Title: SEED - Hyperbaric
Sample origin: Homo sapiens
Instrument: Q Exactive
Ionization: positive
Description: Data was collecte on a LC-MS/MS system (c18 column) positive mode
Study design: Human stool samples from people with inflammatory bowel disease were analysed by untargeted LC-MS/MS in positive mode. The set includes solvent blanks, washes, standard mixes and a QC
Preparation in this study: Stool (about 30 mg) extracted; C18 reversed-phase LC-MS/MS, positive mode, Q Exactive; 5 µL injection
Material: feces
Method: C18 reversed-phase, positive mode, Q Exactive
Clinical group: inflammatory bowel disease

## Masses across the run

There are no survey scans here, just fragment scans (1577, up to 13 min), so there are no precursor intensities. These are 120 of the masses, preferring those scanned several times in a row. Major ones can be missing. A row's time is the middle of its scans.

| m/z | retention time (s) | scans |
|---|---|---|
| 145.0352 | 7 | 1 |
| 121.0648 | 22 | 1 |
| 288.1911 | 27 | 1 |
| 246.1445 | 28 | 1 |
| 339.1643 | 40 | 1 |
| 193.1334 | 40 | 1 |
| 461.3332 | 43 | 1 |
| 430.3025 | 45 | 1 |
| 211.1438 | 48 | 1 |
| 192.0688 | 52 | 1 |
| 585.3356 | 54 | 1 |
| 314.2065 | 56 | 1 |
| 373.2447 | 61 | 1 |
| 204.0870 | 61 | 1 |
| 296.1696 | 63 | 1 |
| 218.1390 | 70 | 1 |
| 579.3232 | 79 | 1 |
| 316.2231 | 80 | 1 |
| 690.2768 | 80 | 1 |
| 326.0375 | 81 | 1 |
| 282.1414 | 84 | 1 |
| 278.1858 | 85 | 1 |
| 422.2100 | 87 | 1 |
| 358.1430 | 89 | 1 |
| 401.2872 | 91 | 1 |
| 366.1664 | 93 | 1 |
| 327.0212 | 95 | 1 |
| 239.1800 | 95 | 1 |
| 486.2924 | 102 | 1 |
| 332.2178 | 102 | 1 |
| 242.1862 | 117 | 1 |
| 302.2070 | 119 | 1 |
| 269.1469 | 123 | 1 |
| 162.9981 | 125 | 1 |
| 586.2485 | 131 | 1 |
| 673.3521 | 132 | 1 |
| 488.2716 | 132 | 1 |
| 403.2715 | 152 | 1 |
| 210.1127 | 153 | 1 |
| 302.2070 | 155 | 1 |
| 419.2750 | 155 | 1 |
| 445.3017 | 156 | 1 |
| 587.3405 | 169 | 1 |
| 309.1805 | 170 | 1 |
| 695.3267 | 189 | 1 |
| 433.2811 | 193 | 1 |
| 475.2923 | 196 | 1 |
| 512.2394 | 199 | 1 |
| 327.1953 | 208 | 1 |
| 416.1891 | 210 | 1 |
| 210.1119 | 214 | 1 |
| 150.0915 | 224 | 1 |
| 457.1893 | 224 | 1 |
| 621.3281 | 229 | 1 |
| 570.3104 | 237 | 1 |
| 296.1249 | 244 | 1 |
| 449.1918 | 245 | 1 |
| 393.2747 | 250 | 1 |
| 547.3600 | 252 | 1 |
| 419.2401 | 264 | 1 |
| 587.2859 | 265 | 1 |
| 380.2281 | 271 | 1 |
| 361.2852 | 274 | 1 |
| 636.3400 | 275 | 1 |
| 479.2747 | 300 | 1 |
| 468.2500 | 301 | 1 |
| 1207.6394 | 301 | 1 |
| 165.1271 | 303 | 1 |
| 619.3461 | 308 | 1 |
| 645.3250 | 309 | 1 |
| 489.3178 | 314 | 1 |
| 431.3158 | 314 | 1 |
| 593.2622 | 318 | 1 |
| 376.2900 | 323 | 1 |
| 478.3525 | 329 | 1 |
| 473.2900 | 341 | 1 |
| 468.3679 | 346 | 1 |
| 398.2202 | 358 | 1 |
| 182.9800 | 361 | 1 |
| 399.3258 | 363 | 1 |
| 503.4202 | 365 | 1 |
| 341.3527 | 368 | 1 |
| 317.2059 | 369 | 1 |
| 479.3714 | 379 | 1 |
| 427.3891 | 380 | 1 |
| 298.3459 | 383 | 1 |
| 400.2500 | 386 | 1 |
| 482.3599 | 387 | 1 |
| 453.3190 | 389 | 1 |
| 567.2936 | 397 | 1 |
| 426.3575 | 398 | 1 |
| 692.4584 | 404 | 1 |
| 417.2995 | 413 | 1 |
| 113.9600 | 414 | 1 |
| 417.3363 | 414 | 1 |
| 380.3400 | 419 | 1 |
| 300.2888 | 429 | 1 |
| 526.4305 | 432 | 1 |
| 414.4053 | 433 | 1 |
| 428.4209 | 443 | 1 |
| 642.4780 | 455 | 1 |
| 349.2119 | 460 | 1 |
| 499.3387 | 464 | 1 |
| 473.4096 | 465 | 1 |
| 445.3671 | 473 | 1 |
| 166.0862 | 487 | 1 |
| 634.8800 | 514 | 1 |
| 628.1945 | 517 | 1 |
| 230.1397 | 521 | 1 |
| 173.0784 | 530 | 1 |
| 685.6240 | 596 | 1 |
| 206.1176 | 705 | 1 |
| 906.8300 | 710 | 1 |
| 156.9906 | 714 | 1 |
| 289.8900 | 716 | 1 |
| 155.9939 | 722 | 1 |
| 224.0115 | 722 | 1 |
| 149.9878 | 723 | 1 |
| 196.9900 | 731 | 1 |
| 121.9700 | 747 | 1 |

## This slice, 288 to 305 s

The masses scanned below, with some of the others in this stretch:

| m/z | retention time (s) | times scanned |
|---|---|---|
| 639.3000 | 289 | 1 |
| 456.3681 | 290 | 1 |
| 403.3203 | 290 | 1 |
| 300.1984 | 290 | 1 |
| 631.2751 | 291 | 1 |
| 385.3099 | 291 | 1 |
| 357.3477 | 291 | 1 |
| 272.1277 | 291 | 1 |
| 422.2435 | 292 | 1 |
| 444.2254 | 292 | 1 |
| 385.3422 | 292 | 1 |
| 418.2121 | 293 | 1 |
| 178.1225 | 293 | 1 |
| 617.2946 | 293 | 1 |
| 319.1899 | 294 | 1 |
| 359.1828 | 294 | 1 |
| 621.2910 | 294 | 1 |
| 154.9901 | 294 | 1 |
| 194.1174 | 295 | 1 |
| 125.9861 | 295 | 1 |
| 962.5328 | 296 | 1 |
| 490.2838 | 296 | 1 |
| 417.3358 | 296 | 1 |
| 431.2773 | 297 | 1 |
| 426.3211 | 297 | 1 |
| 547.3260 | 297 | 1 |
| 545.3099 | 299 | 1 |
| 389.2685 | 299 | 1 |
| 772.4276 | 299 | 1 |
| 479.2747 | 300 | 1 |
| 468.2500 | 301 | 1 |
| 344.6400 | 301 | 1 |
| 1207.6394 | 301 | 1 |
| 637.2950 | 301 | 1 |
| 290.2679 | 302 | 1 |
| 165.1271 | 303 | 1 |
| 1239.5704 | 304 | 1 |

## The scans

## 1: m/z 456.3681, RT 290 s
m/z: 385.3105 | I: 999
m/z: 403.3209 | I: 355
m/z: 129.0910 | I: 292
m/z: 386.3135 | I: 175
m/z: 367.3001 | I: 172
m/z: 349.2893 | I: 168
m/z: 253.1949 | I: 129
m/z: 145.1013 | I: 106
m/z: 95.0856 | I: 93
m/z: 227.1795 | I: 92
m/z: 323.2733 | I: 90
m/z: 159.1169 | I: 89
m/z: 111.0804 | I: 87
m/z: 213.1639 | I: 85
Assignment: [M+NH4]+ of C26H46O5; a weak lead is CC(O)C(O)CCC(C)C1CCC2C3C(O)CC4CC(O)CCC4(C)C3CC(O)C12C or something close to it. Estimated probability 0.52. Class: Steroids and steroid derivatives.
Assigned peaks:
- m/z 403.3209 C26H43O3+ loss of 2 H2O + NH3
- m/z 385.3105 C26H41O2+
- m/z 367.3001 C26H39O+
- m/z 323.2733 C24H35+
- m/z 227.1795 C17H23+
- m/z 213.1639 C16H21+
- m/z 159.1169 C12H15+
- m/z 145.1013 C11H13+
- m/z 129.0910 C7H13O2+
- m/z 111.0804 C7H11O+
- m/z 95.0856 C7H11+
Candidates for C26H46O5 [M+NH4]+, with the chance of each:
- CC(O)C(O)CCC(C)C1CCC2C3C(O)CC4CC(O)CCC4(C)C3CC(O)C12C: 22%
- CC(CCC(O)CCO)C1CCC2C3C(O)CC4CC(O)CCC4(C)C3CC(O)C12C: 13%
- other: 65%

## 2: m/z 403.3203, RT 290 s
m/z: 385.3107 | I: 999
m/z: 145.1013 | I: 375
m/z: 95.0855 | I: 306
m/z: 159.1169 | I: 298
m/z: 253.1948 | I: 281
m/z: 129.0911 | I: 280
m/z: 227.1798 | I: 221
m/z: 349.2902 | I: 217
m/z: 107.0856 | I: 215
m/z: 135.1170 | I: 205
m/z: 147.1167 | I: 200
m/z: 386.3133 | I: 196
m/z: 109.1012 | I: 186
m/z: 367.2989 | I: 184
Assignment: Elutes with scan 1, and the two masses fit one molecule, C26H46O5, as [M+NH4]+ there and [M+H-2H2O]+ here. The ion is then C26H43O3+.
Assigned peaks:
- m/z 385.3107 C26H41O2+ loss of H2O
- m/z 367.2989 C26H39O+ loss of 2 H2O
- m/z 349.2902 C26H37+ loss of 3 H2O
- m/z 227.1798 C17H23+
- m/z 159.1169 C12H15+
- m/z 147.1167 C11H15+
- m/z 145.1013 C11H13+
- m/z 135.1170 C10H15+
- m/z 129.0911 C7H13O2+
- m/z 109.1012 C8H13+
- m/z 107.0856 C8H11+
- m/z 95.0855 C7H11+

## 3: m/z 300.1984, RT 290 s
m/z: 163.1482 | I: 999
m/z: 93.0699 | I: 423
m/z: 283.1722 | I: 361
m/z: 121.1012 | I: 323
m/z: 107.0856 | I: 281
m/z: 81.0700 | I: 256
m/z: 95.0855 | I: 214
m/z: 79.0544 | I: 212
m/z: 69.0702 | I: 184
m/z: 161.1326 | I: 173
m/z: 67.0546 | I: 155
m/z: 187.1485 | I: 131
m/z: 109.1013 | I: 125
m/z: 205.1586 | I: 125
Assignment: The ion is C16H30NO2S+. Estimated probability 0.93.
Assigned peaks:
- m/z 283.1722 C16H27O2S+ loss of NH3
- m/z 205.1586 C14H21O+
- m/z 187.1485 C14H19+
- m/z 163.1482 C12H19+
- m/z 161.1326 C12H17+
- m/z 121.1012 C9H13+
- m/z 109.1013 C8H13+
- m/z 107.0856 C8H11+
- m/z 95.0855 C7H11+
- m/z 93.0699 C7H9+
- m/z 81.0700 C6H9+
- m/z 79.0544 C6H7+
- m/z 69.0702 C5H9+
- m/z 67.0546 C5H7+

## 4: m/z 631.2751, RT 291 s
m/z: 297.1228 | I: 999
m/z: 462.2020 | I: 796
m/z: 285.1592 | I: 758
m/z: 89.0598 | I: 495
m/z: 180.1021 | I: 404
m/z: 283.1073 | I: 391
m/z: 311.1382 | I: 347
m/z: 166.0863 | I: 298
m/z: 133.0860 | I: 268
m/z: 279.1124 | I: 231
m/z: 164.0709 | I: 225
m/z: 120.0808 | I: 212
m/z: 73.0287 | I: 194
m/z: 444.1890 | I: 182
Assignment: Low-mass fragments fit 133.0860 C6H13O3+, 120.0808 C8H10N+, 89.0598 C4H9O2+, 73.0287 C3H5O2+.

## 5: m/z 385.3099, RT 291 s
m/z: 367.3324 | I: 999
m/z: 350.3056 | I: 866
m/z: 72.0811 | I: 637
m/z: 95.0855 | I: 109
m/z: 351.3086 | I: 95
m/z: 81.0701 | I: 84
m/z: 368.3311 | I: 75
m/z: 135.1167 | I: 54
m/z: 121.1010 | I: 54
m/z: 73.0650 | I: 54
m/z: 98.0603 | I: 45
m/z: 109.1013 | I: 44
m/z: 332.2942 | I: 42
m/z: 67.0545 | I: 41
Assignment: Ion formula probably C26H41O2+. This scan alone may not settle the call. Much of the strong signal is not assigned to this ion.

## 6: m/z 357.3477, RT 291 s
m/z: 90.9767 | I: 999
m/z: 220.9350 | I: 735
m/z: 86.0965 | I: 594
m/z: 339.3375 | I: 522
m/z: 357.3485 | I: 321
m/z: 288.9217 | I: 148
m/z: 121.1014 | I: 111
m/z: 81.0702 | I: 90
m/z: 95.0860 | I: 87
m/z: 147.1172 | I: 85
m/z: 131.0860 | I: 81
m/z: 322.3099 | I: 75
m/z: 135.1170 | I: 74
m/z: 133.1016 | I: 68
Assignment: Ion C21H45N2O2+, likely [M+H]+ of C21H44N2O2; structure open. Much of the strong signal is not assigned to this ion.

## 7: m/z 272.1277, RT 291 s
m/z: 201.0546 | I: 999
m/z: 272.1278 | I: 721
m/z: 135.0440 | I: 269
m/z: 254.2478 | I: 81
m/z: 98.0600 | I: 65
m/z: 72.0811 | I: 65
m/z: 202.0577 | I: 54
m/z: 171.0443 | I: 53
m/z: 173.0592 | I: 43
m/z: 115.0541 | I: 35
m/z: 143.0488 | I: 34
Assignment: Level 3: C16H17NO3 | [M+H]+ | Piperyline or isomer | O=C(C=CC=Cc1ccc2c(c1)OCO2)N1CCCC1. Belongs to Benzodioxoles.
Assigned peaks:
- m/z 272.1278 C16H18NO3+ (precursor)
- m/z 201.0546 C12H9O3+ loss of C4H9N
- m/z 173.0592 C11H9O2+ loss of C5H9NO
- m/z 171.0443 C11H7O2+
- m/z 143.0488 C10H7O+
- m/z 135.0440 C8H7O2+
- m/z 115.0541 C9H7+
- m/z 98.0600 C5H8NO+

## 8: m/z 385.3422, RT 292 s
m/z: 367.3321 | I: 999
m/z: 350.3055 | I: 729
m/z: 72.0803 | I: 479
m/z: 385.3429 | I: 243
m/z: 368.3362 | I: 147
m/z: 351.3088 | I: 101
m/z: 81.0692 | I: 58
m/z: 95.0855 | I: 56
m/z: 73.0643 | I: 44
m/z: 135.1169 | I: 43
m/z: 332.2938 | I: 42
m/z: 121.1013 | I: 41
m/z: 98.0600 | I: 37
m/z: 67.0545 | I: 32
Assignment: Ion C22H45N2O3+, likely [M+H]+ of C22H44N2O3; structure open. Estimated probability 0.98.
Assigned peaks:
- m/z 385.3429 C22H45N2O3+ (precursor)
- m/z 367.3321 C22H43N2O2+ loss of H2O
- m/z 350.3055 C22H40NO2+ loss of H2O + NH3
- m/z 332.2938 C22H38NO+ loss of 2 H2O + NH3
- m/z 135.1169 C10H15+
- m/z 121.1013 C9H13+
- m/z 95.0855 C7H11+
- m/z 81.0692 C6H9+
- m/z 73.0643 C4H9O+
- m/z 72.0803 C4H10N+

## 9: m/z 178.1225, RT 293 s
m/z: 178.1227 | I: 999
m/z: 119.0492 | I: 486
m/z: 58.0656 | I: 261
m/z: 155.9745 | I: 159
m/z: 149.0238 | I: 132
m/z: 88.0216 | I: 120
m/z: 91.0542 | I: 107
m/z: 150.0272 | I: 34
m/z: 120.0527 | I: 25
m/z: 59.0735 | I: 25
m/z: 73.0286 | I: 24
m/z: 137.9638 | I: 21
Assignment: The ion is C11H16NO+. This scan alone may not settle the call. Estimated probability 0.98.
Assigned peaks:
- m/z 178.1227 C11H16NO+ (precursor)
- m/z 119.0492 C8H7O+ loss of C3H9N
- m/z 91.0542 C7H7+ loss of C4H9NO
- m/z 58.0656 C3H8N+
Candidates for C11H16NO [M]+, with the chance of each:
- trimethyl(phenacyl)azanium, C[N+](C)(C)CC(=O)c1ccccc1: 20%
- (3-formylphenyl)methyl-trimethylazanium, C[N+](C)(C)Cc1cccc(C=O)c1: 16%
- (2-formylphenyl)methyl-trimethylazanium, C[N+](C)(C)Cc1ccccc1C=O: 15%
- (4-formylphenyl)methyl-trimethylazanium, C[N+](C)(C)Cc1ccc(C=O)cc1: 3%
- other: 46%

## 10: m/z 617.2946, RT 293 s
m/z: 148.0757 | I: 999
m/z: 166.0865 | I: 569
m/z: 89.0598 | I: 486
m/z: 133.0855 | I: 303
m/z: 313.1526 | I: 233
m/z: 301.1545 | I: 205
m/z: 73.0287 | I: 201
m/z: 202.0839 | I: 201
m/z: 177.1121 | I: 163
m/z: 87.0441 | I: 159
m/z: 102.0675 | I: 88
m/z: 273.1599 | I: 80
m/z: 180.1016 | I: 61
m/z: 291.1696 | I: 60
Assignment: Low-mass fragments fit 89.0598 C4H9O2+, 87.0441 C4H7O2+, 73.0287 C3H5O2+.

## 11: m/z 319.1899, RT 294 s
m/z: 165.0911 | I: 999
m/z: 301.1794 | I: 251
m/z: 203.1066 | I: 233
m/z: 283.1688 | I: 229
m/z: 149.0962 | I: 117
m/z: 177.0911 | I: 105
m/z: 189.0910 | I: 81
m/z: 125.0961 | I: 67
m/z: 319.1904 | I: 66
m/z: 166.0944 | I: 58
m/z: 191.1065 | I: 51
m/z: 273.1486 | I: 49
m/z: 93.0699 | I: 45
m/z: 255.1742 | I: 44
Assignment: The ion is C19H27O4+. Estimated probability 1.00.
Assigned peaks:
- m/z 319.1904 C19H27O4+ (precursor)
- m/z 301.1794 C19H25O3+ loss of H2O
- m/z 283.1688 C19H23O2+ loss of 2 H2O
- m/z 273.1486 C17H21O3+ loss of C2H6O
- m/z 255.1742 C18H23O+ loss of CH2O2 + H2O
- m/z 203.1066 C13H15O2+
- m/z 191.1065 C12H15O2+
- m/z 189.0910 C12H13O2+
- m/z 177.0911 C11H13O2+
- m/z 165.0911 C10H13O2+
- m/z 149.0962 C10H13O+
- m/z 125.0961 C8H13O+
- m/z 93.0699 C7H9+

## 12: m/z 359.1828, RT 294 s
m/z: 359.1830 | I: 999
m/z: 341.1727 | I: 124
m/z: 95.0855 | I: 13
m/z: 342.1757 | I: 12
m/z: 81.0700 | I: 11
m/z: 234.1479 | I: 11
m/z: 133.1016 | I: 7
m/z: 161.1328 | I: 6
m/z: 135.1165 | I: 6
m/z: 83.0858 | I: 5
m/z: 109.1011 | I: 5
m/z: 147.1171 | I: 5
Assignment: Ion C19H28NaO5+, likely [M+Na]+ of C19H28O5; structure open. Estimated probability 0.93.
Assigned peaks:
- m/z 359.1830 C19H28NaO5+ (precursor)
- m/z 341.1727 C19H26NaO4+ loss of H2O
- m/z 161.1328 C12H17+
- m/z 147.1171 C11H15+
- m/z 135.1165 C10H15+
- m/z 133.1016 C10H13+
- m/z 109.1011 C8H13+
- m/z 95.0855 C7H11+
- m/z 83.0858 C6H11+
- m/z 81.0700 C6H9+

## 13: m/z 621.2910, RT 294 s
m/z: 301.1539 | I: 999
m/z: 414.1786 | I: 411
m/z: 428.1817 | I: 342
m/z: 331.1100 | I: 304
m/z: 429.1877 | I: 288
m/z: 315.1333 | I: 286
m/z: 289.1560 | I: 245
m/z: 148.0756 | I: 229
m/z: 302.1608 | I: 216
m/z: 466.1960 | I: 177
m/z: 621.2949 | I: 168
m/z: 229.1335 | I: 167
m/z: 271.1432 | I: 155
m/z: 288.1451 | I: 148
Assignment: Ion C33H41N4O8+, likely [M+H]+ of C33H40N4O8; structure open. Estimated probability 0.95. Class: Tetrapyrroles and derivatives.
Assigned peaks:
- m/z 621.2949 C33H41N4O8+ (precursor)
- m/z 466.1960 C25H28N3O6+
- m/z 429.1877 C22H27N3O6+•
- m/z 428.1817 C22H26N3O6+
- m/z 414.1786 C22H26N2O6+•
- m/z 331.1100 C23H13N3+•
- m/z 315.1333 C17H19N2O4+
- m/z 302.1608 C14H24NO6+
- m/z 301.1539 C17H21N2O3+
- m/z 289.1560 C16H21N2O3+
- m/z 288.1451 C13H22NO6+
- m/z 271.1432 C16H19N2O2+
- m/z 229.1335 C14H17N2O+
- m/z 148.0756 C9H10NO+

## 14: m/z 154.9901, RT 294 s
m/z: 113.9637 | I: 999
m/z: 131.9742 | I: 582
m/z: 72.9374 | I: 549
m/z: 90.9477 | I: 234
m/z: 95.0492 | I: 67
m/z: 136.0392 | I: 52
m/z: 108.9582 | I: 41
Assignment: Reads as inorganic or metal-containing ion. Estimated probability 0.80.

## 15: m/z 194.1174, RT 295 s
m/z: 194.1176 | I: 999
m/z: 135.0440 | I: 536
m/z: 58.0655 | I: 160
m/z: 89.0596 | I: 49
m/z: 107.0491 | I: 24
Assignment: [M]+ of C11H16NO2; best candidate, uncertain: (4-carboxyphenyl)methyl-trimethylazanium, C[N+](C)(C)Cc1ccc(C(=O)O)cc1. Estimated probability 0.58.
Assigned peaks:
- m/z 194.1176 C11H16NO2+ (precursor)
- m/z 135.0440 C8H7O2+ loss of C3H9N
- m/z 107.0491 C7H7O+ loss of C4H9NO
- m/z 58.0655 C3H8N+
Candidates for C11H16NO2 [M]+, with the chance of each:
- (4-carboxyphenyl)methyl-trimethylazanium, C[N+](C)(C)Cc1ccc(C(=O)O)cc1: 58%
- (3-carboxyphenyl)methyl-trimethylazanium, C[N+](C)(C)Cc1cccc(C(=O)O)c1: 6%
- other: 36%

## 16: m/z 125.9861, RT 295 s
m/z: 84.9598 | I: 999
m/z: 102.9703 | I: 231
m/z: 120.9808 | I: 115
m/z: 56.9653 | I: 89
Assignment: Probably not a sample metabolite as such: calcium adduct ion, CaC3H4NO2+. Estimated probability 0.65.

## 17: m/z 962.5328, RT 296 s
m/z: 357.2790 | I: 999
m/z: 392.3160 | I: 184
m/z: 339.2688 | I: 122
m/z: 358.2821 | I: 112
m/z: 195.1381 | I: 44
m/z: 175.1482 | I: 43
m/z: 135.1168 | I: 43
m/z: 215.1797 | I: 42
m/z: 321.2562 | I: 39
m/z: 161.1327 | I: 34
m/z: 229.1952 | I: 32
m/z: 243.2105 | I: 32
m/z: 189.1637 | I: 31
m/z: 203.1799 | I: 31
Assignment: Likely CC(CCC(=O)O)C1CCC2C3CCC4CC(OS(=O)(=O)O)CCC4(C)C3CC(O)C12C or a close isomer (C24H40O7S, [2M+NH4]+). Estimated probability 0.77. Class: Steroids and steroid derivatives. This ion alone may not settle the call.
Assigned peaks:
- m/z 392.3160 C24H42NO3+
- m/z 357.2790 C24H37O2+
- m/z 339.2688 C24H35O+
- m/z 215.1797 C16H23+
- m/z 195.1381 C12H19O2+
- m/z 175.1482 C13H19+
- m/z 135.1168 C10H15+

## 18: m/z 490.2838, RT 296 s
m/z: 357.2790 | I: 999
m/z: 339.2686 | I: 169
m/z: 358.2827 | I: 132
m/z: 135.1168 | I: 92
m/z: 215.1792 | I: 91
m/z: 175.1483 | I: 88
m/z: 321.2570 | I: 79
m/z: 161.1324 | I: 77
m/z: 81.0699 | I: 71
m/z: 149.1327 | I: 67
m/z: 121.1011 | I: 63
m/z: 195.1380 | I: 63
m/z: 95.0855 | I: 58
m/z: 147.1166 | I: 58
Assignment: Elutes with scan 17, and the two masses fit one molecule, C24H40O7S, as [2M+NH4]+ there and [M+NH4]+ here. That would make the ion C24H44NO7S+.

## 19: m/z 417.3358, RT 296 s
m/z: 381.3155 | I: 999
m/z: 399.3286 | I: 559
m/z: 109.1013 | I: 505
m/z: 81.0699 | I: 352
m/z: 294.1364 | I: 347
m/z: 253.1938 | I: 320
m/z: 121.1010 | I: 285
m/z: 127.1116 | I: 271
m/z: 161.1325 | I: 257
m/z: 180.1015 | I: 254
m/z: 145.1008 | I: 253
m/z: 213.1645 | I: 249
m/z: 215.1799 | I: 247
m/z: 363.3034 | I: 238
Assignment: Ion C27H45O3+, likely [M+H-2H2O]+ of C27H48O5; structure open. Estimated probability 0.70. Class: Steroids and steroid derivatives.
Assigned peaks:
- m/z 381.3155 C27H41O+ loss of 2 H2O
- m/z 363.3034 C27H39+ loss of 3 H2O
- m/z 215.1799 C16H23+
- m/z 213.1645 C16H21+
- m/z 161.1325 C12H17+
- m/z 145.1008 C11H13+
- m/z 127.1116 C8H15O+
- m/z 121.1010 C9H13+
- m/z 109.1013 C8H13+
- m/z 81.0699 C6H9+
Candidates, with the chance of each:
- 5beta-Bufol, CC(CCCC(C)(O)CO)C1CCC2C3C(O)CC4CC(O)CCC4(C)C3CC(O)C12C as [M+H-2H2O]+: 6%
- 5b-Cholestane-3a,7a,12a,24,25-pentol, CC(CCC(O)C(C)(C)O)C1CCC2C3C(O)CC4CC(O)CCC4(C)C3CC(O)C12C as [M+H-2H2O]+: 5%
- Secalciferol, C=C1CCC(O)CC1=CC=C1CCCC2(C)C1CCC2C(C)CCC(O)C(C)(C)O as [M+H]+: 4%
- other: 85%

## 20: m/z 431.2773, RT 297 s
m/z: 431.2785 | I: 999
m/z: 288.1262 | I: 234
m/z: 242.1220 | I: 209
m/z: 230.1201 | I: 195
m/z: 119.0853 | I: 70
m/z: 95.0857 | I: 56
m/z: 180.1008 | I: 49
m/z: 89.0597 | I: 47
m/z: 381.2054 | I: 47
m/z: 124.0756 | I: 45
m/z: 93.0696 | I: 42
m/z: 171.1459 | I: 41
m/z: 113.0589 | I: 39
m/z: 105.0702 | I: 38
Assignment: The ion is C24H40NaO5+. This ion alone may not settle the call.

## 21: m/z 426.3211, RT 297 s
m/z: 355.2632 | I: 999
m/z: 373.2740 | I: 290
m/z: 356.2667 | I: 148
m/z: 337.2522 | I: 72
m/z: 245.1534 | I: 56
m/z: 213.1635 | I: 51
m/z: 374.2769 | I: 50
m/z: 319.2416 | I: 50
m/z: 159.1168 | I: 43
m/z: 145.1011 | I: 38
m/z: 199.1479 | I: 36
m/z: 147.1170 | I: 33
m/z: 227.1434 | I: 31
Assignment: Neutral formula C24H40O5 ([M+NH4]+); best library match cholic acid, SMILES CC(CCC(=O)O)C1CCC2C3C(O)CC4CC(O)CCC4(C)C3CC(O)C12C. (Lipids and lipid-like molecules > Steroids and steroid derivatives).
Assigned peaks:
- m/z 373.2740 C24H37O3+ loss of 2 H2O + NH3
- m/z 355.2632 C24H35O2+
- m/z 337.2522 C24H33O+
- m/z 227.1434 C16H19O+
- m/z 213.1635 C16H21+
- m/z 199.1479 C15H19+
- m/z 159.1168 C12H15+
- m/z 147.1170 C11H15+
- m/z 145.1011 C11H13+

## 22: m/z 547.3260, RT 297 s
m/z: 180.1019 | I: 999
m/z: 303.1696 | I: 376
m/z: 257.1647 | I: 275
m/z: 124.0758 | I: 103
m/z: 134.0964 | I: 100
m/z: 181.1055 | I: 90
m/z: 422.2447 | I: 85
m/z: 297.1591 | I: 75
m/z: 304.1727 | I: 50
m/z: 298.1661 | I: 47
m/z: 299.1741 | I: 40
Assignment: Ion formula probably C32H43N4O4+. Estimated probability 0.58.
Assigned peaks:
- m/z 422.2447 C25H32N3O3+
- m/z 303.1696 C17H23N2O3+
- m/z 297.1591 C18H21N2O2+
- m/z 257.1647 C16H21N2O+
- m/z 180.1019 C10H14NO2+
- m/z 134.0964 C9H12N+
- m/z 124.0758 C7H10NO+

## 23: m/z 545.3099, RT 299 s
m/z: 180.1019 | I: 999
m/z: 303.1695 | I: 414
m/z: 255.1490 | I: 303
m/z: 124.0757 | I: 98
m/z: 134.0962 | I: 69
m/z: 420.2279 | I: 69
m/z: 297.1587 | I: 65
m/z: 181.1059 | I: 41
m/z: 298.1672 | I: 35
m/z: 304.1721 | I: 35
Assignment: Ion formula probably C32H41N4O4+. Estimated probability 0.72.
Assigned peaks:
- m/z 420.2279 C25H30N3O3+
- m/z 303.1695 C17H23N2O3+
- m/z 297.1587 C18H21N2O2+
- m/z 255.1490 C16H19N2O+
- m/z 180.1019 C10H14NO2+
- m/z 134.0962 C9H12N+
- m/z 124.0757 C7H10NO+

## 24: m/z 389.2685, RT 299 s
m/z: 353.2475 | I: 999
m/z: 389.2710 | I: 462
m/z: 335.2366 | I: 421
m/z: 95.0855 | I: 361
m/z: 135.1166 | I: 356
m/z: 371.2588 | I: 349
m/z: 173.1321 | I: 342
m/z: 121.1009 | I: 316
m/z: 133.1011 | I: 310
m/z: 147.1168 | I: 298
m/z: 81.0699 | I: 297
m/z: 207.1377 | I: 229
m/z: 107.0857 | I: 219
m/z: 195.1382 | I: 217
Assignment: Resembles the [M+H-H2O]+ spectrum of ChenoDeoxyCholic acid (CC(CCC(=O)O)C1CCC2C3C(O)CC4CC(O)CCC4(C)C3CCC12C, m/z 375.2894); the precursor differs by +O -H2. Ion formula C24H37O4+. Treat the relationship as a lead only.
Assigned peaks:
- m/z 389.2710 C24H37O4+ (precursor)
- m/z 371.2588 C24H35O3+ loss of H2O
- m/z 353.2475 C24H33O2+ loss of 2 H2O
- m/z 335.2366 C24H31O+ loss of 3 H2O
- m/z 207.1377 C13H19O2+
- m/z 195.1382 C12H19O2+
- m/z 173.1321 C13H17+
- m/z 147.1168 C11H15+
- m/z 135.1166 C10H15+
- m/z 133.1011 C10H13+
- m/z 121.1009 C9H13+
- m/z 107.0857 C8H11+
- m/z 95.0855 C7H11+
- m/z 81.0699 C6H9+

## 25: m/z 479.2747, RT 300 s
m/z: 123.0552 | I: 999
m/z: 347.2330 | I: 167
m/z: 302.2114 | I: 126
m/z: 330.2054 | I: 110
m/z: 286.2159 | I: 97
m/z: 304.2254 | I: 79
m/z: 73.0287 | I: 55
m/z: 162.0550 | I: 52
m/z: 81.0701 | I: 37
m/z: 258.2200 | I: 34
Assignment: Ion formula probably C25H39N2O7+. Estimated probability 0.59.
Assigned peaks:
- m/z 347.2330 C20H31N2O3+
- m/z 330.2054 C20H28NO3+
- m/z 302.2114 C19H28NO2+
- m/z 286.2159 C19H28NO+
- m/z 162.0550 C9H8NO2+
- m/z 123.0552 C6H7N2O+
- m/z 73.0287 C3H5O2+

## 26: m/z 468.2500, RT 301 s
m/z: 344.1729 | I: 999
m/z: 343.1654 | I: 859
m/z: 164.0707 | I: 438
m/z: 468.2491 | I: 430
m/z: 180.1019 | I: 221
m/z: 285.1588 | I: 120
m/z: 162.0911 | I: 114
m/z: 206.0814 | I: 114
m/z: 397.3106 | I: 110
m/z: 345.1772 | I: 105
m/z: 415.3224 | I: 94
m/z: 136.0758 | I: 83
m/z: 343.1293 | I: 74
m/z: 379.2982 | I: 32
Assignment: Formula candidates: C26H34N3O5+ 0.12. Low-mass fragments fit 136.0758 C8H10NO+.

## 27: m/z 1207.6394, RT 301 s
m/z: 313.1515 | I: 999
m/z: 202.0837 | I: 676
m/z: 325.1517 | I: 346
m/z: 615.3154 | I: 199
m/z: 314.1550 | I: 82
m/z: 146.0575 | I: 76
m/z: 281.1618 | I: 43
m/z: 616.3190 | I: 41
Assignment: Ion formula probably C66H88N8NaO12+. Estimated probability 0.58.
Assigned peaks:
- m/z 146.0575 C7H9NNaO+

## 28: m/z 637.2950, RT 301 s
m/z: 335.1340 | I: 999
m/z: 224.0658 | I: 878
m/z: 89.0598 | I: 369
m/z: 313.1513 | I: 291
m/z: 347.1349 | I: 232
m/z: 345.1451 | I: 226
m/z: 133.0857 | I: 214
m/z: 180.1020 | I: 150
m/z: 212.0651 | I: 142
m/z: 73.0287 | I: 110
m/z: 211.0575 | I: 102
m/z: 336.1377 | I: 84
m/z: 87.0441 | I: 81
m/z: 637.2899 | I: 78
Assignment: Low-mass fragments fit 89.0598 C4H9O2+, 87.0441 C4H7O2+, 73.0287 C3H5O2+.

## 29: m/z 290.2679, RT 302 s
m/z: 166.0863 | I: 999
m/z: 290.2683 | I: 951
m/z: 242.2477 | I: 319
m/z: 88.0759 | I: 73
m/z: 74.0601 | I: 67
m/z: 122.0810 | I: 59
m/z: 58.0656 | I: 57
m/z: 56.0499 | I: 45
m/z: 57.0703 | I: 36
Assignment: Ion formula probably C16H36NO3+.

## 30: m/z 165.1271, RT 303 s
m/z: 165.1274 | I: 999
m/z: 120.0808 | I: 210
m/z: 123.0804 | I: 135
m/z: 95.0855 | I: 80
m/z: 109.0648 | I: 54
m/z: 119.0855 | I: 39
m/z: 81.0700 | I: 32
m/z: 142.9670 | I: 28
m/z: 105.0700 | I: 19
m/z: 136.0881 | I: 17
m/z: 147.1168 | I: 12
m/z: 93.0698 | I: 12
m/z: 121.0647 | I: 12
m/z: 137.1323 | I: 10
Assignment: Losses from the precursor: C3H6 to 123.0804, C2H6O to 119.0855, C4H8 to 109.0648. Low-mass fragments fit 147.1168 C11H15+, 123.0804 C8H11O+, 121.0647 C8H9O+, 120.0808 C8H10N+, 119.0855 C9H11+, 109.0648 C7H9O+, 105.0700 C8H9+, 95.0855 C7H11+, 93.0698 C7H9+, 81.0700 C6H9+.

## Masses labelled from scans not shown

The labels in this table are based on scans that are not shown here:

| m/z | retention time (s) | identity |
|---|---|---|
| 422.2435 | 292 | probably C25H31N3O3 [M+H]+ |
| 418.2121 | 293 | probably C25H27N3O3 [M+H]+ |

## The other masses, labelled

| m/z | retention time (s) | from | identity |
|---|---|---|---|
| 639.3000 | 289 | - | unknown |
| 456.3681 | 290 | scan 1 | tentatively CC(O)C(O)CCC(C)C1CCC2C3C(O)CC4CC(O)CCC4(C)C3CC(O)C12C or an isomer, C26H46O5 [M+NH4]+ |
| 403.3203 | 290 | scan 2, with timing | probably [M+H-2H2O]+ of the molecule that gives 456.3681 (C26H46O5) |
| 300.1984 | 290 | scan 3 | C16H30NO2S+ |
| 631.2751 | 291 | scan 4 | unknown |
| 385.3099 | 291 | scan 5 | tentatively C26H41O2+ (the spectrum may be mixed) |
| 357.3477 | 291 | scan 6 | probably C21H44N2O2 [M+H]+ (the spectrum may be mixed) |
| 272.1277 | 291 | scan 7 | tentatively Piperyline or an isomer, C16H17NO3 [M+H]+ |
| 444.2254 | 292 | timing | probably [M+Na]+ of the molecule that gives 422.2435 (C25H31N3O3) |
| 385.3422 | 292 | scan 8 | probably C22H44N2O3 [M+H]+ |
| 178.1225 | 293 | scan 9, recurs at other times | probably C11H16NO+ (perhaps background, or a peak's tail) |
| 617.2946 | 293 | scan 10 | unknown |
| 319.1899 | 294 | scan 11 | C19H27O4+ |
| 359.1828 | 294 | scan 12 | probably C19H28O5 [M+Na]+ |
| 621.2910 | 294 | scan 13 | probably C33H40N4O8 [M+H]+ |
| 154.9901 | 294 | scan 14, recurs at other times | probably an inorganic or metal-containing ion (perhaps background, or a peak's tail) |
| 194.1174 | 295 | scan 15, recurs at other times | tentatively (4-carboxyphenyl)methyl-trimethylazanium, C11H16NO2 [M]+, usually a lab contaminant (perhaps background, or a peak's tail) |
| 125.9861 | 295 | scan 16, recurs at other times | probably a calcium adduct ion (perhaps background, or a peak's tail) |
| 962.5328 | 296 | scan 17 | likely CC(CCC(=O)O)C1CCC2C3CCC4CC(OS(=O)(=O)O)CCC4(C)C3CC(O)C12C or an isomer, C24H40O7S [2M+NH4]+ |
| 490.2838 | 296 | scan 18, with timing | probably [M+NH4]+ of the molecule that gives 962.5328 (C24H40O7S) |
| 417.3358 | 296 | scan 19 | probably C27H48O5 [M+H-2H2O]+ |
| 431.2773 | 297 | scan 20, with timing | probably [M+Na]+ of the molecule that gives 426.3211 (putatively cholic acid) |
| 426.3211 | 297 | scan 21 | putatively cholic acid, C24H40O5 [M+NH4]+ |
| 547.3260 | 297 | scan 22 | tentatively C32H43N4O4+ |
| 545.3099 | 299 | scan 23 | tentatively C32H41N4O4+ |
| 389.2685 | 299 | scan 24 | C24H37O4+ |
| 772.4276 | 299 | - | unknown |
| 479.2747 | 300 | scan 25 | tentatively C25H39N2O7+ |
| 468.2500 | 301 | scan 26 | unknown |
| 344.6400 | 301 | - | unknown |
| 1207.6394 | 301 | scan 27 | tentatively C66H88N8NaO12+ |
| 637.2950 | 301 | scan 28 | unknown |
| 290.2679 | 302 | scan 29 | tentatively C16H36NO3+ |
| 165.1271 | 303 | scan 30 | unknown |
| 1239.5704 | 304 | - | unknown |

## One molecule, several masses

- At 290 s, 2 masses probably come from one molecule, tentatively CC(O)C(O)CCC(C)C1CCC2C3C(O)CC4CC(O)CCC4(C)C3CC(O)C12C or an isomer (C26H46O5): 456.3681 [M+NH4]+ and 403.3203 [M+H-2H2O]+.
- At 292 s, 2 masses probably come from one molecule, C25H31N3O3: 422.2435 [M+H]+ and 444.2254 [M+Na]+.
- At 296 s, 2 masses probably come from one molecule, likely CC(CCC(=O)O)C1CCC2C3CCC4CC(OS(=O)(=O)O)CCC4(C)C3CC(O)C12C or an isomer (C24H40O7S): 962.5328 [2M+NH4]+ and 490.2838 [M+NH4]+.
- At 297 s, 2 masses probably come from one molecule, putatively cholic acid (C24H40O5): 426.3211 [M+NH4]+ and 431.2773 [M+Na]+.